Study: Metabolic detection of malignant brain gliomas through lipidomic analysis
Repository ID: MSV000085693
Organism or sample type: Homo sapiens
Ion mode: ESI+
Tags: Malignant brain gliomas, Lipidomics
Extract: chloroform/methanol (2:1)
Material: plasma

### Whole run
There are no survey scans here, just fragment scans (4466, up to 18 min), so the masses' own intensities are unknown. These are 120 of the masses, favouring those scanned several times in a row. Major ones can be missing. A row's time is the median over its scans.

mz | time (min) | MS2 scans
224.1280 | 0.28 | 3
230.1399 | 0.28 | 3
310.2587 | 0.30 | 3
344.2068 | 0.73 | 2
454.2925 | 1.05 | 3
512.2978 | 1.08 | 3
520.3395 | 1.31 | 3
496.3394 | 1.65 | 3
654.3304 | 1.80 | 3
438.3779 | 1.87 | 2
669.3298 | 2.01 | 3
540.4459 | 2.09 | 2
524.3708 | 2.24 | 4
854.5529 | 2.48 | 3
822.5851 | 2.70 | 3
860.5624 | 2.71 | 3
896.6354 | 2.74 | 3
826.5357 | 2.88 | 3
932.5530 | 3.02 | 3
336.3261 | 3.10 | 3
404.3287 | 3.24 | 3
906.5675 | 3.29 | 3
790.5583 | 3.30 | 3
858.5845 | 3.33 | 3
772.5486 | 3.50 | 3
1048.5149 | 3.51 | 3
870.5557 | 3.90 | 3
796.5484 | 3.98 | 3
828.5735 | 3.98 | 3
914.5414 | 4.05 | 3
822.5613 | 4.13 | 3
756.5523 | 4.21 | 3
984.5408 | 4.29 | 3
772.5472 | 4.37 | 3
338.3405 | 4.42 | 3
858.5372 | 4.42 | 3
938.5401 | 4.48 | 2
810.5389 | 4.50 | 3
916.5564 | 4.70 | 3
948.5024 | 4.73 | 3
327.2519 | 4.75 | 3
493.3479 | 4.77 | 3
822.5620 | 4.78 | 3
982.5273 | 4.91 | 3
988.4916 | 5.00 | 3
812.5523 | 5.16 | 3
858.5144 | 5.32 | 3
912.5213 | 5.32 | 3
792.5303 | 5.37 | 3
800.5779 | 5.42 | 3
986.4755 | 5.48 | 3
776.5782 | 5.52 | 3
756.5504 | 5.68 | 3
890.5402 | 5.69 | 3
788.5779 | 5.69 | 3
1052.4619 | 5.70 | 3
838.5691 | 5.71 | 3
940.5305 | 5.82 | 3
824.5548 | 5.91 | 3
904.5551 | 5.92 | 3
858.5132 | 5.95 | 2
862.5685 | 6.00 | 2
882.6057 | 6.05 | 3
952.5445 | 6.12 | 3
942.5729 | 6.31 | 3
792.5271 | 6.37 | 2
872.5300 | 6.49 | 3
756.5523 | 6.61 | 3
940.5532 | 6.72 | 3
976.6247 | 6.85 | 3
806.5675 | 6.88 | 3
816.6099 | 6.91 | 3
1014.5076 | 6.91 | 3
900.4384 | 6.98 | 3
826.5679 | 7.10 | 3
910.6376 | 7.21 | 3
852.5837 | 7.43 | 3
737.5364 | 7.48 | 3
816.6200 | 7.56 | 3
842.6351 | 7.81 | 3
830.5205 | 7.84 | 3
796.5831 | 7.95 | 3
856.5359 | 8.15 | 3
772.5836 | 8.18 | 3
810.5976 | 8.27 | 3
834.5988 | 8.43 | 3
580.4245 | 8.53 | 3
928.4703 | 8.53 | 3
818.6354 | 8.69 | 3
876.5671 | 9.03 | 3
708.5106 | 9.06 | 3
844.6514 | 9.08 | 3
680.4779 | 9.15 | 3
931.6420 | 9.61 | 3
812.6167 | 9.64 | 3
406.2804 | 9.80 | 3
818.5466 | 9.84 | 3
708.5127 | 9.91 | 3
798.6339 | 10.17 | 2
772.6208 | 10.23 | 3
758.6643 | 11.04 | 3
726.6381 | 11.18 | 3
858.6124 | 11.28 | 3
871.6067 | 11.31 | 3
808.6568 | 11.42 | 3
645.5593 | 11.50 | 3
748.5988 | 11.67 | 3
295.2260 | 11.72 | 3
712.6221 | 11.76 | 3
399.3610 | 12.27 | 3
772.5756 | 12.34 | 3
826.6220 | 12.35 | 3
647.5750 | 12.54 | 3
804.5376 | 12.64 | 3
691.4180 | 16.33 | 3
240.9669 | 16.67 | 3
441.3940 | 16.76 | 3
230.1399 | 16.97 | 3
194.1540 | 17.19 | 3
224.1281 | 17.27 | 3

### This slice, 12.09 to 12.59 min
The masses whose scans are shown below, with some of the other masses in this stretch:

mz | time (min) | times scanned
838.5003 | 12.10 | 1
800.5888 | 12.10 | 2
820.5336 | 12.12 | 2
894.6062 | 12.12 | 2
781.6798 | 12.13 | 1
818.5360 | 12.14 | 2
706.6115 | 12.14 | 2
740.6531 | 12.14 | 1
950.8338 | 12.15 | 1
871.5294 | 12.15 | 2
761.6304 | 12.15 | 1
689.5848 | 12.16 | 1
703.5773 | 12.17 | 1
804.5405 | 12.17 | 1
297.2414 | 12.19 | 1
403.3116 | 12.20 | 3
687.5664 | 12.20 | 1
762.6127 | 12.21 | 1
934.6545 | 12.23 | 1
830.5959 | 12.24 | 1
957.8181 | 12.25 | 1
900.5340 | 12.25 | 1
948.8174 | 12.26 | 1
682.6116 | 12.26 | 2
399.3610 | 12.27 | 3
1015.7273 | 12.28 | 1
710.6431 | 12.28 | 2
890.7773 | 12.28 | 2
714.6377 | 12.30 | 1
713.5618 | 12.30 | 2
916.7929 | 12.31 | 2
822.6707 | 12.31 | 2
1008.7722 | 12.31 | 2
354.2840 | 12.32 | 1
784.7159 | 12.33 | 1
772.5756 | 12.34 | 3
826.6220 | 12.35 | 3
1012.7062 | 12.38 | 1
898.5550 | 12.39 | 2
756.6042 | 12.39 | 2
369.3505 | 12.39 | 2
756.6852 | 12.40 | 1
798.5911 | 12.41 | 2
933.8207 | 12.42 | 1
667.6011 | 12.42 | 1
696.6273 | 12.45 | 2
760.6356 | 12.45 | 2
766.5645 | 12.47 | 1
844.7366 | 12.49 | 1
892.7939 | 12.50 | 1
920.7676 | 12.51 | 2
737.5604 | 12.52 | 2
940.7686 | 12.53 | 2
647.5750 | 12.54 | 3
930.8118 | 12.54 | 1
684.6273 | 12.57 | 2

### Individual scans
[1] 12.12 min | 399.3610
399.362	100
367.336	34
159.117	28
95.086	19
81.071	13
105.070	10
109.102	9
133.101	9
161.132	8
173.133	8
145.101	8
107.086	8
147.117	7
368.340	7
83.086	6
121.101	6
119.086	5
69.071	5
Ion formula C28H47O+; adduct and structure open.
Peaks: 69.071: C5H9+; 81.071: C6H9+; 83.086: C6H11+; 95.086: C7H11+; 105.070: C8H9+; 107.086: C8H11+; 109.102: C8H13+; 119.086: C9H11+; 121.101: C9H13+; 133.101: C10H13+; 145.101: C11H13+; 147.117: C11H15+; 159.117: C12H15+; 161.132: C12H17+; 173.133: C13H17+; 367.336: C27H43+ loss of CH4O; 399.362: C28H47O+ precursor

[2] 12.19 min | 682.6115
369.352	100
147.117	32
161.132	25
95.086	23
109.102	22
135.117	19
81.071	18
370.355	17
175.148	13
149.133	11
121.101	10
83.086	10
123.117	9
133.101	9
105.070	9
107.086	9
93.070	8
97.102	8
Probably CE 18:2;O, C45H76O3, as [M+NH4]+.
Peaks: 81.071: C6H9+; 83.086: C6H11+; 93.070: C7H9+; 95.086: C7H11+; 97.102: C7H13+; 105.070: C8H9+; 107.086: C8H11+; 109.102: C8H13+; 121.101: C9H13+; 123.117: C9H15+; 133.101: C10H13+; 135.117: C10H15+; 147.117: C11H15+; 149.133: C11H17+; 161.132: C12H17+; 175.148: C13H19+; 369.352: C27H45+

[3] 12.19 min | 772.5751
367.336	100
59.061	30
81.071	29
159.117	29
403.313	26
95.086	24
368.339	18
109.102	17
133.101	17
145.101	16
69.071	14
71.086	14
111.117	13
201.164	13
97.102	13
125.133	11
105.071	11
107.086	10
Small ions: 159.117 C12H15+, 145.101 C11H13+, 133.101 C10H13+, 125.133 C9H17+, 111.117 C8H15+, 109.102 C8H13+, 107.086 C8H11+, 105.071 C8H9+, 97.102 C7H13+, 95.086 C7H11+, 81.071 C6H9+, 71.086 C5H11+, 69.071 C5H9+, 59.061 C2H7N2+. No formula scored well. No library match.

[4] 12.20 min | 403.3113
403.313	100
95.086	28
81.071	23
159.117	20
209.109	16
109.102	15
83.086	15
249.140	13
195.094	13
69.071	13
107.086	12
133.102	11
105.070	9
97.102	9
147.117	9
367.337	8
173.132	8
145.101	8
Losses from the precursor: HCl to 367.337. Small ions: 159.117 C12H15+, 147.117 C11H15+, 145.101 C11H13+, 133.102 C10H13+, 109.102 C8H13+, 107.086 C8H11+, 105.070 C8H9+, 97.102 C7H13+, 95.086 C7H11+, 83.086 C6H11+, 81.071 C6H9+, 69.071 C5H9+. Candidate ion formulas, none certain: C28H39N2+, score 0.18. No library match.

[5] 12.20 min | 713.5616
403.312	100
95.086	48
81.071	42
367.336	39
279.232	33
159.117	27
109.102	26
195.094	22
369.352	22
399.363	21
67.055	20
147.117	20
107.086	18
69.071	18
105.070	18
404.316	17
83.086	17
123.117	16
Small ions: 159.117 C12H15+, 147.117 C11H15+, 123.117 C9H15+, 109.102 C8H13+, 107.086 C8H11+, 105.070 C8H9+, 95.086 C7H11+, 83.086 C6H11+, 81.071 C6H9+, 69.071 C5H9+, 67.055 C5H7+. No formula scored well. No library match.

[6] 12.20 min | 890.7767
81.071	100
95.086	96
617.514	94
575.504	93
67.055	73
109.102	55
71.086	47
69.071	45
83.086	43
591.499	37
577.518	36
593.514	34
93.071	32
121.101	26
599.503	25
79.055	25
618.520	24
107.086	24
Likely formula C55H100O7 ([M+NH4]+, ion C55H104NO7+).
Peaks: 67.055: C5H7+; 69.071: C5H9+; 71.086: C5H11+; 79.055: C6H7+; 81.071: C6H9+; 83.086: C6H11+; 93.071: C7H9+; 95.086: C7H11+; 107.086: C8H11+; 109.102: C8H13+; 121.101: C9H13+; 575.504: C37H67O4+; 577.518: C37H69O4+; 591.499: C37H67O5+; 593.514: C37H69O5+; 617.514: C39H69O5+

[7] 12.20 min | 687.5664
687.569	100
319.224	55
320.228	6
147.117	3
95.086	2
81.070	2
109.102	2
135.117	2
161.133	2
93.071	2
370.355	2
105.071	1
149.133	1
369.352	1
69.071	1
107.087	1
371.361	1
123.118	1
Appears at about the same time as scan 2, and together they fit one molecule, C45H76O3, as [M+NH4]+ there and [M+Na]+ here. So this ion is probably C45H76NaO3+.
Peaks: 81.070: C6H9+; 95.086: C7H11+; 147.117: C11H15+; 319.224: C18H32NaO3+; 687.569: C45H76NaO3+ precursor

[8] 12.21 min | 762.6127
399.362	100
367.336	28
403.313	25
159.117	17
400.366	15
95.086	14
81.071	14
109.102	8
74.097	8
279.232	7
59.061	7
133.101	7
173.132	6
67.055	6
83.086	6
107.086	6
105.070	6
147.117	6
Small ions: 159.117 C12H15+, 133.101 C10H13+, 109.102 C8H13+, 107.086 C8H11+, 105.070 C8H9+, 95.086 C7H11+, 83.086 C6H11+, 81.071 C6H9+, 74.097 C4H12N+, 67.055 C5H7+, 59.061 C2H7N2+. No formula scored well. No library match.

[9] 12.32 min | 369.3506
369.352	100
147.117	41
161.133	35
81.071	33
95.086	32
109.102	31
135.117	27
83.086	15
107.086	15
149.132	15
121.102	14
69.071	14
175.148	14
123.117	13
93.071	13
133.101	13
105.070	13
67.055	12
Ion formula C27H45+; adduct and structure open. Likely class: Steroids and steroid derivatives. Possibly formed in the source.
Peaks: 67.055: C5H7+; 69.071: C5H9+; 81.071: C6H9+; 83.086: C6H11+; 93.071: C7H9+; 95.086: C7H11+; 105.070: C8H9+; 107.086: C8H11+; 109.102: C8H13+; 121.102: C9H13+; 123.117: C9H15+; 133.101: C10H13+; 135.117: C10H15+; 147.117: C11H15+; 149.132: C11H17+; 161.133: C12H17+; 175.148: C13H19+; 369.352: C27H45+ precursor

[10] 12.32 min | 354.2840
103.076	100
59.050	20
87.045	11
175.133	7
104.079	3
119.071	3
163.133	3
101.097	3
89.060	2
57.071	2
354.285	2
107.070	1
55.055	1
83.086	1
Likely formula C17H36O6 ([M+NH4]+, ion C17H40NO6+). Likely class: Organooxygen compounds.
Peaks: 59.050: C3H7O+; 87.045: C4H7O2+; 103.076: C5H11O2+; 175.133: C9H19O3+; 354.285: C17H40NO6+ precursor
Possible structures for C17H36O6 [M+NH4]+ (probability): 42% CCCCOCCOCCOCOCCOCCOCCCC; 58% not listed

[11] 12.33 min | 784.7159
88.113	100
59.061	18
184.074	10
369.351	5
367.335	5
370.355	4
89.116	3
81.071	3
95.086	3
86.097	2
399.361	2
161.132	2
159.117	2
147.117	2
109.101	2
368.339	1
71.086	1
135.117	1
Small ions: 88.113 C5H14N+, 59.061 C2H7N2+. No formula scored well. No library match.

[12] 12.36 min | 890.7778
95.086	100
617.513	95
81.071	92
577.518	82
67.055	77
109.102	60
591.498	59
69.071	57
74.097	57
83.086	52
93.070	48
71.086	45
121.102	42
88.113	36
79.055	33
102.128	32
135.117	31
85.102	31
Ion formula C55H104NO7+; adduct and structure open. Likely class: Glycerolipids.
Peaks: 67.055: C5H7+; 69.071: C5H9+; 71.086: C5H11+; 79.055: C6H7+; 81.071: C6H9+; 83.086: C6H11+; 85.102: C6H13+; 93.070: C7H9+; 95.086: C7H11+; 109.102: C8H13+; 121.102: C9H13+; 135.117: C10H15+; 577.518: C37H69O4+; 591.498: C37H67O5+; 617.513: C39H69O5+

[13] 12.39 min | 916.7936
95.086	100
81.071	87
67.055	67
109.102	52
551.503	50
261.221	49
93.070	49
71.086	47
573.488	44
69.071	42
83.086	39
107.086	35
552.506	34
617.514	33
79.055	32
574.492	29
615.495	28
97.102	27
Ion formula C57H106NO7+; adduct and structure open.
Peaks: 67.055: C5H7+; 69.071: C5H9+; 71.086: C5H11+; 79.055: C6H7+; 81.071: C6H9+; 83.086: C6H11+; 93.070: C7H9+; 95.086: C7H11+; 97.102: C7H13+; 107.086: C8H11+; 109.102: C8H13+; 261.221: C18H29O+; 551.503: C35H67O4+; 573.488: C37H65O4+; 615.495: C39H67O5+; 617.514: C39H69O5+

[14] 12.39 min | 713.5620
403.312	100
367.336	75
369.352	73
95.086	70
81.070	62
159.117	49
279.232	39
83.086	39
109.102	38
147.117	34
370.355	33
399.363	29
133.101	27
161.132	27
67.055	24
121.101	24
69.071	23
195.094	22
Small ions: 159.117 C12H15+, 133.101 C10H13+, 121.101 C9H13+, 109.102 C8H13+, 95.086 C7H11+, 83.086 C6H11+, 81.070 C6H9+, 69.071 C5H9+, 67.055 C5H7+. No formula scored well. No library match.

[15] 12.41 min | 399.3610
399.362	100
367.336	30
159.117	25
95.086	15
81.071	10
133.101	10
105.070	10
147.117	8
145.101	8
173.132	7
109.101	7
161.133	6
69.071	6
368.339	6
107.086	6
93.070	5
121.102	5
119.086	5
Ion formula C28H47O+; adduct and structure open. Likely class: Steroids and steroid derivatives.
Peaks: 69.071: C5H9+; 81.071: C6H9+; 93.070: C7H9+; 95.086: C7H11+; 105.070: C8H9+; 107.086: C8H11+; 109.101: C8H13+; 119.086: C9H11+; 121.102: C9H13+; 133.101: C10H13+; 145.101: C11H13+; 147.117: C11H15+; 159.117: C12H15+; 161.133: C12H17+; 173.132: C13H17+; 367.336: C27H43+ loss of CH4O; 399.362: C28H47O+ precursor

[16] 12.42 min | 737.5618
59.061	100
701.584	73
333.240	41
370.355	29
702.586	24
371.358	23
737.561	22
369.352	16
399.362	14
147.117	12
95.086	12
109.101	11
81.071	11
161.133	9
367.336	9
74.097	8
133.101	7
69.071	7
Small ions: 161.133 C12H17+, 147.117 C11H15+, 133.101 C10H13+, 109.101 C8H13+, 95.086 C7H11+, 81.071 C6H9+, 74.097 C4H12N+, 69.071 C5H9+, 59.061 C2H7N2+. No formula scored well. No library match.

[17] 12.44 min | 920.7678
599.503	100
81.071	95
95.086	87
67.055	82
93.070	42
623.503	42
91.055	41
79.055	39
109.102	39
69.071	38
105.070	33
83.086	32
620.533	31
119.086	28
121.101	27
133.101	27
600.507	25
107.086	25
Lipid: TG 56:8 (C59H98O6, [M+NH4]+). Sum composition; the individual chains are not resolved.
Peaks: 67.055: C5H7+; 69.071: C5H9+; 79.055: C6H7+; 81.071: C6H9+; 83.086: C6H11+; 91.055: C7H7+; 93.070: C7H9+; 95.086: C7H11+; 105.070: C8H9+; 107.086: C8H11+; 109.102: C8H13+; 119.086: C9H11+; 121.101: C9H13+; 133.101: C10H13+; 599.503: C39H67O4+; 623.503: C41H67O4+

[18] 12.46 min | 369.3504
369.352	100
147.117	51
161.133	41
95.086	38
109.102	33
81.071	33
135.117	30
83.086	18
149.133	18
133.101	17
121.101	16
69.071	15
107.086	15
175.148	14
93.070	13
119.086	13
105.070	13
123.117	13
Ion formula C27H45+; adduct and structure open. Possibly formed in the source.
Peaks: 69.071: C5H9+; 81.071: C6H9+; 83.086: C6H11+; 93.070: C7H9+; 95.086: C7H11+; 105.070: C8H9+; 107.086: C8H11+; 109.102: C8H13+; 119.086: C9H11+; 121.101: C9H13+; 123.117: C9H15+; 133.101: C10H13+; 135.117: C10H15+; 147.117: C11H15+; 149.133: C11H17+; 161.133: C12H17+; 175.148: C13H19+; 369.352: C27H45+ precursor

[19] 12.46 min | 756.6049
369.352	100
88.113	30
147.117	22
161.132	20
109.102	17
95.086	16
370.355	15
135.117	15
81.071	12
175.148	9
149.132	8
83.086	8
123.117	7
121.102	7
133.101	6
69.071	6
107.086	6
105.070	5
Small ions: 149.132 C11H17+, 147.117 C11H15+, 135.117 C10H15+, 133.101 C10H13+, 123.117 C9H15+, 121.102 C9H13+, 109.102 C8H13+, 107.086 C8H11+, 105.070 C8H9+, 95.086 C7H11+, 88.113 C5H14N+, 83.086 C6H11+, 81.071 C6H9+, 69.071 C5H9+. No formula scored well. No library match.

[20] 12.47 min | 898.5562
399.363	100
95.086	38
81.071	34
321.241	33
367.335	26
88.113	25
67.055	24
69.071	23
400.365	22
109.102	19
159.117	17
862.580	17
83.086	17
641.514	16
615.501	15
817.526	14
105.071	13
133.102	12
Losses from the precursor: HCl to 862.580. Small ions: 159.117 C12H15+, 133.102 C10H13+, 109.102 C8H13+, 105.071 C8H9+, 95.086 C7H11+, 88.113 C5H14N+, 83.086 C6H11+, 81.071 C6H9+, 69.071 C5H9+, 67.055 C5H7+. No formula scored well. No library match.

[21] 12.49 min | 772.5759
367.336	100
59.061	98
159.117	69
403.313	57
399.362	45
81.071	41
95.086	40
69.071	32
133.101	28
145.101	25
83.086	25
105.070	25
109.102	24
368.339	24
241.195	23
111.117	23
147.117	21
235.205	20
Small ions: 159.117 C12H15+, 147.117 C11H15+, 145.101 C11H13+, 133.101 C10H13+, 111.117 C8H15+, 109.102 C8H13+, 105.070 C8H9+, 95.086 C7H11+, 83.086 C6H11+, 81.071 C6H9+, 69.071 C5H9+, 59.061 C2H7N2+. No formula scored well. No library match.

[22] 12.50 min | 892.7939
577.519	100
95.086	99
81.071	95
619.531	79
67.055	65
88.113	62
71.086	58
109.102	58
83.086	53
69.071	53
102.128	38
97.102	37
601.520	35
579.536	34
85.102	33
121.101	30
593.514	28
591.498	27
Ion formula C55H106NO7+; adduct and structure open.
Peaks: 67.055: C5H7+; 69.071: C5H9+; 71.086: C5H11+; 81.071: C6H9+; 83.086: C6H11+; 85.102: C6H13+; 95.086: C7H11+; 97.102: C7H13+; 109.102: C8H13+; 121.101: C9H13+; 577.519: C37H69O4+; 579.536: C37H71O4+; 591.498: C37H67O5+; 593.514: C37H69O5+; 619.531: C39H71O5+

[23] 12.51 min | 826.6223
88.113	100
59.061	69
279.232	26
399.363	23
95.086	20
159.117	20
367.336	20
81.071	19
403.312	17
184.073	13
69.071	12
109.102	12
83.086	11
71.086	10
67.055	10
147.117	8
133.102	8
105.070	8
Small ions: 159.117 C12H15+, 147.117 C11H15+, 133.102 C10H13+, 109.102 C8H13+, 105.070 C8H9+, 95.086 C7H11+, 88.113 C5H14N+, 83.086 C6H11+, 81.071 C6H9+, 71.086 C5H11+, 69.071 C5H9+, 67.055 C5H7+, 59.061 C2H7N2+. No formula scored well. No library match.

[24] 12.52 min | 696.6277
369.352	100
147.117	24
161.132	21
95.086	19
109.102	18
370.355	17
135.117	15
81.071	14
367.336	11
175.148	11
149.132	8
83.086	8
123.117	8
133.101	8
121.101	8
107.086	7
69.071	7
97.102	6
Likely formula C46H78O3 ([M+NH4]+, ion C46H82NO3+).
Peaks: 69.071: C5H9+; 81.071: C6H9+; 83.086: C6H11+; 95.086: C7H11+; 97.102: C7H13+; 107.086: C8H11+; 109.102: C8H13+; 121.101: C9H13+; 123.117: C9H15+; 133.101: C10H13+; 135.117: C10H15+; 147.117: C11H15+; 149.132: C11H17+; 161.132: C12H17+; 175.148: C13H19+; 367.336: C27H43+; 369.352: C27H45+

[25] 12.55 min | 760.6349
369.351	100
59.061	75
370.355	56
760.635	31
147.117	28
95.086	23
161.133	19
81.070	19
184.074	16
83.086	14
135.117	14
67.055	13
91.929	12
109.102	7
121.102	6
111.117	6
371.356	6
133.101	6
Small ions: 161.133 C12H17+, 147.117 C11H15+, 135.117 C10H15+, 133.101 C10H13+, 121.102 C9H13+, 111.117 C8H15+, 109.102 C8H13+, 95.086 C7H11+, 83.086 C6H11+, 81.070 C6H9+, 67.055 C5H7+, 59.061 C2H7N2+. No formula scored well. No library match.

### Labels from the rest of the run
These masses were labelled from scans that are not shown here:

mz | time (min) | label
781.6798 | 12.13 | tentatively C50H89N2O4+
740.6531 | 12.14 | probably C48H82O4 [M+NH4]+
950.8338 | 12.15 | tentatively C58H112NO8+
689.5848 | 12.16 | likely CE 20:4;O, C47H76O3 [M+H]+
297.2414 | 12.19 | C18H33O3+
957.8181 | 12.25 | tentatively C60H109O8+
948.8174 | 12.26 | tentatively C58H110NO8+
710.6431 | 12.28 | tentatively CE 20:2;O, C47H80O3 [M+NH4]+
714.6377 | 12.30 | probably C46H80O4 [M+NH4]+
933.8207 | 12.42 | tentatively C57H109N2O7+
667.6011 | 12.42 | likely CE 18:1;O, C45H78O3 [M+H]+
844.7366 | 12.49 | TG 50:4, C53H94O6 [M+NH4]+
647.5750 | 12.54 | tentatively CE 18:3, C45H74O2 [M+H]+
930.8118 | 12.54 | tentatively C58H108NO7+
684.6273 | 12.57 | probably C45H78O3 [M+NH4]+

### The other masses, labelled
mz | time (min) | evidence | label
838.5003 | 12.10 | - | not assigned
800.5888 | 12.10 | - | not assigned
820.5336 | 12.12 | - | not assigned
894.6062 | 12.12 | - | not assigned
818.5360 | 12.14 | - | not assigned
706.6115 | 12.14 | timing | probably [M+NH4]+ of the molecule that gives 689.5848 (likely CE 20:4;O)
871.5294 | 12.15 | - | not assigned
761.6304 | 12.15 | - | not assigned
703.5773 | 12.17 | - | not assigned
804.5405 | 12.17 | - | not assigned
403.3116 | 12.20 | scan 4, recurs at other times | not assigned (perhaps background, or a peak's tail)
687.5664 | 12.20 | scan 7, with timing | probably [M+Na]+ of the molecule that gives 682.6116 (likely CE 18:2;O)
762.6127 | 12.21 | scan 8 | not assigned
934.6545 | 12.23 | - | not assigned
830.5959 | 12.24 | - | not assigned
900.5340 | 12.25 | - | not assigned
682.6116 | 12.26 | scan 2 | likely CE 18:2;O, C45H76O3 [M+NH4]+
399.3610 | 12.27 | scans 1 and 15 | C28H47O+
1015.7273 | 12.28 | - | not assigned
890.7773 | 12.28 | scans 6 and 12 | probably C55H100O7 [M+NH4]+
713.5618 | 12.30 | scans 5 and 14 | not assigned
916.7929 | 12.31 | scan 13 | C57H106NO7+
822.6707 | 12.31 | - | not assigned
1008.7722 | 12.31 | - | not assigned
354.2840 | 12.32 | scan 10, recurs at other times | probably C17H36O6 [M+NH4]+ (perhaps background, or a peak's tail)
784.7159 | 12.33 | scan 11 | not assigned
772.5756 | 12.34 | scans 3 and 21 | not assigned
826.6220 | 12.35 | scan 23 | not assigned
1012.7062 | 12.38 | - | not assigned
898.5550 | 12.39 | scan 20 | not assigned
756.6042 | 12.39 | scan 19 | not assigned
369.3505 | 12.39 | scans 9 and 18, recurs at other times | C27H45+ (perhaps background, or a peak's tail)
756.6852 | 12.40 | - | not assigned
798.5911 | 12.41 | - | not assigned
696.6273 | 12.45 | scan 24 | probably C46H78O3 [M+NH4]+
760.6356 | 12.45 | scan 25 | not assigned
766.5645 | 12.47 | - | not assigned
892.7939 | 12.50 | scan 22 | C55H106NO7+
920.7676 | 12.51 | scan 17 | TG 56:8, C59H98O6 [M+NH4]+
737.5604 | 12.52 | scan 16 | not assigned
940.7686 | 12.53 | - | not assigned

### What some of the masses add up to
- At 12.16 min, 2 masses probably come from one molecule, likely CE 20:4;O (C47H76O3): 689.5848 [M+H]+ and 706.6115 [M+NH4]+.
- At 12.26 min, 2 masses probably come from one molecule, likely CE 18:2;O (C45H76O3): 682.6116 [M+NH4]+ and 687.5664 [M+Na]+.